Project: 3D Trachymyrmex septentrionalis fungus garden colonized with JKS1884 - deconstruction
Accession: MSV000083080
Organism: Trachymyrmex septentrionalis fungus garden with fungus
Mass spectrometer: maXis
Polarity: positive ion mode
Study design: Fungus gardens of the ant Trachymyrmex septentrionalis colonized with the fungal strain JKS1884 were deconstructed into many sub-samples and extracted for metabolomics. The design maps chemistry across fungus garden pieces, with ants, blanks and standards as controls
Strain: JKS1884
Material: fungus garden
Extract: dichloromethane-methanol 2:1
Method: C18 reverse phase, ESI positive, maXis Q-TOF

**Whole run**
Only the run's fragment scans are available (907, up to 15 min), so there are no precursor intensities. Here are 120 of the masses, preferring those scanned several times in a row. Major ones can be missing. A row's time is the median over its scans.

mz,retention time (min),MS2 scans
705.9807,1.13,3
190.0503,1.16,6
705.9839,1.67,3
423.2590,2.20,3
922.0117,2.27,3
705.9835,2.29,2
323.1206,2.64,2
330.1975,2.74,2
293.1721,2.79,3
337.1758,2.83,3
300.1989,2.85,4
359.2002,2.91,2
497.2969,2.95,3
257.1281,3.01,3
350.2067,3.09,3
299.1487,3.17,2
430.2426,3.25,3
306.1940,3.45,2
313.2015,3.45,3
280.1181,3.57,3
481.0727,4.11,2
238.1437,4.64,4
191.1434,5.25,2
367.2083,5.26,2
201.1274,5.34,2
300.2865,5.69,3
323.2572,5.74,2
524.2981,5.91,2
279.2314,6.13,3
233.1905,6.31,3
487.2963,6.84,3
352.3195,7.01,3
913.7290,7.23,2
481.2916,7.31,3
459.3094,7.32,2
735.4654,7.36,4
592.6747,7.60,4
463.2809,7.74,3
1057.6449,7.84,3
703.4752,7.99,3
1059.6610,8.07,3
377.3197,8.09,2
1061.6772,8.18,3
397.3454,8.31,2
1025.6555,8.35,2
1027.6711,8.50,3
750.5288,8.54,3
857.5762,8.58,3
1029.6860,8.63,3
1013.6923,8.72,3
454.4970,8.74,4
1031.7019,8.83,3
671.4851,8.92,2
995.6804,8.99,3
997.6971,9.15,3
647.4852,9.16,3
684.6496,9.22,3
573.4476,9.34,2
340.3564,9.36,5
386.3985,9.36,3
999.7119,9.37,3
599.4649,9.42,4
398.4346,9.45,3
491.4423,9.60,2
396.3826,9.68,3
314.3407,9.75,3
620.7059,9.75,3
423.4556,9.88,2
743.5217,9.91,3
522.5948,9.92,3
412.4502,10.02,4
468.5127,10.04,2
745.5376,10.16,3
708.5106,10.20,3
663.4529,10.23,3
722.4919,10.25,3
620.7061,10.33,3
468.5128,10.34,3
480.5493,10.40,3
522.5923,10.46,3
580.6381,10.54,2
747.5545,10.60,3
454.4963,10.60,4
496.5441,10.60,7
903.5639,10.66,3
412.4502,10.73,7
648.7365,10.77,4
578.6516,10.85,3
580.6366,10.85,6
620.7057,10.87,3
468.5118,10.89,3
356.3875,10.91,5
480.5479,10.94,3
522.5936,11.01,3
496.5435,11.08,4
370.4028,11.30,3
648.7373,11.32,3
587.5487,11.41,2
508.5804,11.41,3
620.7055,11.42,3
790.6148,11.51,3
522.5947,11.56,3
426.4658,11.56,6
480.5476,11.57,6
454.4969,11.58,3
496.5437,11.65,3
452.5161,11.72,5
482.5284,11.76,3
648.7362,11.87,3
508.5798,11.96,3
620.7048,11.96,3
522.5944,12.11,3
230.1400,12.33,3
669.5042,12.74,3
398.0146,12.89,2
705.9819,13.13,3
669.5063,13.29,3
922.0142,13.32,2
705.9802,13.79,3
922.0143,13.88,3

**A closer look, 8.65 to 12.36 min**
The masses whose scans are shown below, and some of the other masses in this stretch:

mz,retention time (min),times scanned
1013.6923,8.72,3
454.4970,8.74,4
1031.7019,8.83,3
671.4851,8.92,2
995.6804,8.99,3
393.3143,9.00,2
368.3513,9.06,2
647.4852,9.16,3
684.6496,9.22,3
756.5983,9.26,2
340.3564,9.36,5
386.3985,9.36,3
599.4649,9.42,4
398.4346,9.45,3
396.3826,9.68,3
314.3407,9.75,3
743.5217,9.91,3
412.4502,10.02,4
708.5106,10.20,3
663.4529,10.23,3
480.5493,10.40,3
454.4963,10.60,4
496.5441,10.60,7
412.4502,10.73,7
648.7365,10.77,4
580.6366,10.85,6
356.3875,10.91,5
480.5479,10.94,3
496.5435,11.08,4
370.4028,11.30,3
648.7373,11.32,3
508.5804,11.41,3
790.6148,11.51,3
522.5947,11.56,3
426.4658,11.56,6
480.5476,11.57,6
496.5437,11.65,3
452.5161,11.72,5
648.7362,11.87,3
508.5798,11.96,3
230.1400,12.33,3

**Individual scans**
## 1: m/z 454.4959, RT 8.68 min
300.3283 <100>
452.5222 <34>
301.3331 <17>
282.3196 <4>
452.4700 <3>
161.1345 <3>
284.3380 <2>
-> Tentative composition C30H64NO+.
Peaks:
300.3283 C19H42NO+

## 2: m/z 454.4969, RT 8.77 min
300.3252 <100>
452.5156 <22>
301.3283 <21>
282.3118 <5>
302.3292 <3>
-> Tentative composition C30H64NO+.
Peaks:
300.3252 C19H42NO+

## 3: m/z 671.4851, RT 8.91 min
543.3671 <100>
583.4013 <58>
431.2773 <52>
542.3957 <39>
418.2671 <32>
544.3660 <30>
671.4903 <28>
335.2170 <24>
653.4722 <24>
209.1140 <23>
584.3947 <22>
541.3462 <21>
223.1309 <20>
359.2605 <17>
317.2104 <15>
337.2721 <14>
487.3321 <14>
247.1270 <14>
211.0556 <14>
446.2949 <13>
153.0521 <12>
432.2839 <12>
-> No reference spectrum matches. Formula: undetermined.

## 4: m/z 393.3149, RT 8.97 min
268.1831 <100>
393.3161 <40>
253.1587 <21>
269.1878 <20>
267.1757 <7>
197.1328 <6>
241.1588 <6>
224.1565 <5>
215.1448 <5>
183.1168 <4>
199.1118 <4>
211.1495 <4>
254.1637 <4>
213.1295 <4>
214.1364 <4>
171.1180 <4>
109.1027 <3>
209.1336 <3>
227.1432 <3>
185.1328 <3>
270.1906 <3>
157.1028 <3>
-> Tentative composition C28H41O+. A better scan would help confirm this.
Ranked candidates:
1alpha,25-dihydroxyvitamin D2, C=C1C(=CC=C2CCCC3(C)C2CCC3C(C)C=CC(C)C(C)(C)O)CC(O)CC1O as [M+H-2H2O]+, p=14%
ergosta-7,9(11),22-trien-3beta,5beta,6beta-triol, CC(C)C(C)C=CC(C)C1CCC2C3=CC(O)C4(O)CC(O)CCC4(C)C3=CCC21C as [M+H-2H2O]+, p=4%
C=C(C=CC(C)C1CCC2C3=CC=C4CCCCC4(C)C3CCC21C)C(C)C=O as [M+H]+, p=3%
other, p=79%
Peaks:
393.3161 C28H41O+ precursor
268.1831 C19H24O+•
267.1757 C19H23O+
253.1587 C18H21O+
241.1588 C17H21O+
199.1118 C14H15O+
197.1328 C15H17+
183.1168 C14H15+

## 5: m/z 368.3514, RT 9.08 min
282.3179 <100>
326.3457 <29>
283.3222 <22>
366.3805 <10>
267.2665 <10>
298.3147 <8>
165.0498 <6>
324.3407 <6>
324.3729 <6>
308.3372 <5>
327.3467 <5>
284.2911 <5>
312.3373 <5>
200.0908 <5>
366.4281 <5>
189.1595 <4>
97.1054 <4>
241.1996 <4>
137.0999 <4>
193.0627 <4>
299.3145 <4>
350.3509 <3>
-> Tentative composition C23H46NO2+. A better scan would help confirm this.

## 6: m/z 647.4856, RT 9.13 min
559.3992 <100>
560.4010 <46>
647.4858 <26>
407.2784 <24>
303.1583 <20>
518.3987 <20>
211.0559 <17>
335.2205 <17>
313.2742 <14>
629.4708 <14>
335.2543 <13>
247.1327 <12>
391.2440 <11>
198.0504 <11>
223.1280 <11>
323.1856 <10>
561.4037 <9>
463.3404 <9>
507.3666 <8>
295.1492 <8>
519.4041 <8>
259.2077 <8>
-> Tentative composition C37H68NaO7+.
Peaks:
647.4858 C37H68NaO7+ precursor
559.3992 C32H56NaO6+ loss of C5H12O
391.2440 C21H36NaO5+
323.1856 C18H27O5+
313.2742 C19H37O3+
247.1327 C15H19O3+

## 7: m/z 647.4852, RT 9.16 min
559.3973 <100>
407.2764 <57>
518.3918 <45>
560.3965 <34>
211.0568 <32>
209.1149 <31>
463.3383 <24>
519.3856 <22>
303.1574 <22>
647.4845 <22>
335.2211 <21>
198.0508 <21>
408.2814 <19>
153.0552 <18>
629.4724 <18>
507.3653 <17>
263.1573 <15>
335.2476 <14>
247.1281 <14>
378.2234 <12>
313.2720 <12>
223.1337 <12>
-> Tentative composition C37H68NaO7+.
Peaks:
647.4845 C37H68NaO7+ precursor
559.3973 C32H56NaO6+ loss of C5H12O
507.3653 C28H52NaO6+
463.3383 C26H48NaO5+
407.2764 C22H40NaO5+
303.1574 C16H24NaO4+
223.1337 C13H19O3+
209.1149 C10H18NaO3+
153.0552 C8H9O3+

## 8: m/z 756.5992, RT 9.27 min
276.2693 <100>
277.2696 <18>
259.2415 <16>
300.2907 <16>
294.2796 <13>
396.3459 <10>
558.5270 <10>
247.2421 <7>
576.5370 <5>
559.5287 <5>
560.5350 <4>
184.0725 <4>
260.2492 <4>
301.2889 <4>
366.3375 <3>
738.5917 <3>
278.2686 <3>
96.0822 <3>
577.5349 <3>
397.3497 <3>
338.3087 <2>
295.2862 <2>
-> Likely formula C43H81NO9 ([M+H]+, ion C43H82NO9+). Class: Sphingolipids.
Peaks:
576.5370 C37H70NO3+
558.5270 C37H68NO2+
396.3459 C24H46NO3+
300.2907 C18H38NO2+
294.2796 C19H36NO+
276.2693 C19H34N+
259.2415 C19H31+
247.2421 C18H31+

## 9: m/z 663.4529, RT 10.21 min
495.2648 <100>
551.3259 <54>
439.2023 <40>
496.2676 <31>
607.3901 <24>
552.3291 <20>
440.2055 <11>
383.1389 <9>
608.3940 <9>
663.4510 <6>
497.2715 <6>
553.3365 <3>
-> Level 2: Tris(2,4-di-tert-butylphenyl)phosphate | C42H63O4P | [M+H]+ | CC(C)(C)c1ccc(OP(=O)(Oc2ccc(C(C)(C)C)cc2C(C)(C)C)Oc2ccc(C(C)(C)C)cc2C(C)(C)C)c(C(C)(C)C)c1. Compound class: Organic acids and derivatives > Organic phosphoric acids and derivatives.
Peaks:
663.4510 C42H64O4P+ precursor
607.3901 C38H56O4P+ loss of C4H8
495.2648 C30H40O4P+
439.2023 C26H32O4P+

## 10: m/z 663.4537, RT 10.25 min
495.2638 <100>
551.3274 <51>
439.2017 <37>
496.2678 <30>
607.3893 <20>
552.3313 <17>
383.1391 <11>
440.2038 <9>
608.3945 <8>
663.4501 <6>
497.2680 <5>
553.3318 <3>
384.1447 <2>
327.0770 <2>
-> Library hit: Tris(2,4-di-tert-butylphenyl)phosphate; C42H63O4P; [M+H]+; CC(C)(C)c1ccc(OP(=O)(Oc2ccc(C(C)(C)C)cc2C(C)(C)C)Oc2ccc(C(C)(C)C)cc2C(C)(C)C)c(C(C)(C)C)c1. (Organic acids and derivatives / Organic phosphoric acids and derivatives).
Peaks:
663.4501 C42H64O4P+ precursor
607.3893 C38H56O4P+ loss of C4H8
551.3274 C34H48O4P+
439.2017 C26H32O4P+
327.0770 C18H16O4P+

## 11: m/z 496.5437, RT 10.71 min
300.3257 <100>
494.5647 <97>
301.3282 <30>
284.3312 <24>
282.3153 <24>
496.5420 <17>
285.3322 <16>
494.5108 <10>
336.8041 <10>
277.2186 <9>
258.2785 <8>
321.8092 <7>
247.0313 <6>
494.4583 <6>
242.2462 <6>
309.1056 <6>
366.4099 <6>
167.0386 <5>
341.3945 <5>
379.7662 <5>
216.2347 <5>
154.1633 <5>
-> Ion formula C33H70NO+; adduct and structure open.
Peaks:
496.5420 C33H70NO+ precursor
366.4099 C25H52N+
300.3257 C19H42NO+
284.3312 C19H42N+
282.3153 C19H40N+
258.2785 C16H36NO+

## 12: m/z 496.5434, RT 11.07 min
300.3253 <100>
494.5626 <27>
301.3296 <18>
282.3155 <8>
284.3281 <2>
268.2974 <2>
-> Ion formula C33H70NO+; adduct and structure open.
Peaks:
300.3253 C19H42NO+
282.3155 C19H40N+

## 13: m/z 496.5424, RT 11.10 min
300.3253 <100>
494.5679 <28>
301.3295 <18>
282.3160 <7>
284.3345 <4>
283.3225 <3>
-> Ion formula C33H70NO+; adduct and structure open.
Peaks:
300.3253 C19H42NO+
282.3160 C19H40N+

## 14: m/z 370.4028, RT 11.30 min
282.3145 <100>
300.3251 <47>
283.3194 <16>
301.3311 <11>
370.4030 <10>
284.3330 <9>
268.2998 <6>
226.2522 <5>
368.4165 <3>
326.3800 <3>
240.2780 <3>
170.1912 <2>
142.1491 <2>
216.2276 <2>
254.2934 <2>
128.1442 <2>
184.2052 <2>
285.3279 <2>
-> Ion formula C24H52NO+; adduct and structure open. Class: Organonitrogen compounds.
Peaks:
370.4030 C24H52NO+ precursor
300.3251 C19H42NO+ loss of C5H10
284.3330 C19H42N+ loss of C5H10O
282.3145 C19H40N+ loss of C5H12O
268.2998 C18H38N+
226.2522 C15H32N+

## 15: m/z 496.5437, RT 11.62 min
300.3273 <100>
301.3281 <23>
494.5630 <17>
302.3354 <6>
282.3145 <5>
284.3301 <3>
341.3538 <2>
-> Ion formula C33H70NO+; adduct and structure open.
Peaks:
300.3273 C19H42NO+
282.3145 C19H40N+

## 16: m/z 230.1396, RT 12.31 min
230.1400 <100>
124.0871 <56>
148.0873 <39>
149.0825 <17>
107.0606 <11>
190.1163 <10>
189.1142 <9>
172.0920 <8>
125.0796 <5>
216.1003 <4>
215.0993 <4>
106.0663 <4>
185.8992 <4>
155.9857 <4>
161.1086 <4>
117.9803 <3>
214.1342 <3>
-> Ion formula C12H16N5+; adduct and structure open. Class: Diazines.
Peaks:
230.1400 C12H16N5+ precursor
189.1142 C10H13N4+ loss of C2H3N
149.0825 C7H9N4+ loss of C5H7N
148.0873 C8H10N3+ loss of C4H6N2
124.0871 C6H10N3+
107.0606 C6H7N2+

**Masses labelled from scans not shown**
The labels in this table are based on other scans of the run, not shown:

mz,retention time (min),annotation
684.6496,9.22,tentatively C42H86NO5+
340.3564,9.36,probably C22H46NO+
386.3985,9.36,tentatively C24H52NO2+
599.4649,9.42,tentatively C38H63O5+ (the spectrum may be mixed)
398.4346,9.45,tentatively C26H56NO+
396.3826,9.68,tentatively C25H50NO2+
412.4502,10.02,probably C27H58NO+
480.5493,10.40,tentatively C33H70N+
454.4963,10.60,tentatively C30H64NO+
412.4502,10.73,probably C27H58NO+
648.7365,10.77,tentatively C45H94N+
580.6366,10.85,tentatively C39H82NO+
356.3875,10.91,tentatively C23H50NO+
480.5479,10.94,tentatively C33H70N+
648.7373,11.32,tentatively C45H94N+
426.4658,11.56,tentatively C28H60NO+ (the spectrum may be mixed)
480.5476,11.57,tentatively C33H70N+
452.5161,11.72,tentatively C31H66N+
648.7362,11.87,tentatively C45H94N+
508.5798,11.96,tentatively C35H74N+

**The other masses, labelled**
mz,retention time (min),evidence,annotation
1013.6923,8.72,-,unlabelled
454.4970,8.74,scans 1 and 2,tentatively C30H64NO+
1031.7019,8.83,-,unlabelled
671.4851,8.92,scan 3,unlabelled
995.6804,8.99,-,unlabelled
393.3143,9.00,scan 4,tentatively C28H41O+
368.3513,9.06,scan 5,tentatively C23H46NO2+
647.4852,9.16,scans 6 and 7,tentatively C37H68NaO7+
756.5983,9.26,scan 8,probably C43H81NO9 [M+H]+
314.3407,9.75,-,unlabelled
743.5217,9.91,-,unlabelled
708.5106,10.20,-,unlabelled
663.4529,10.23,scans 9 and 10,"putatively Tris(2,4-di-tert-butylphenyl)phosphate, C42H63O4P [M+H]+, usually a lab contaminant"
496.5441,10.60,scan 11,C33H70NO+
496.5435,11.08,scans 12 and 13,C33H70NO+
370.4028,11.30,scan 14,C24H52NO+
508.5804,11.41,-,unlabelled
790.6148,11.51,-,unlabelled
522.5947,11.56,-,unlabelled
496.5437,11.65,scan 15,C33H70NO+
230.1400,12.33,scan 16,C12H16N5+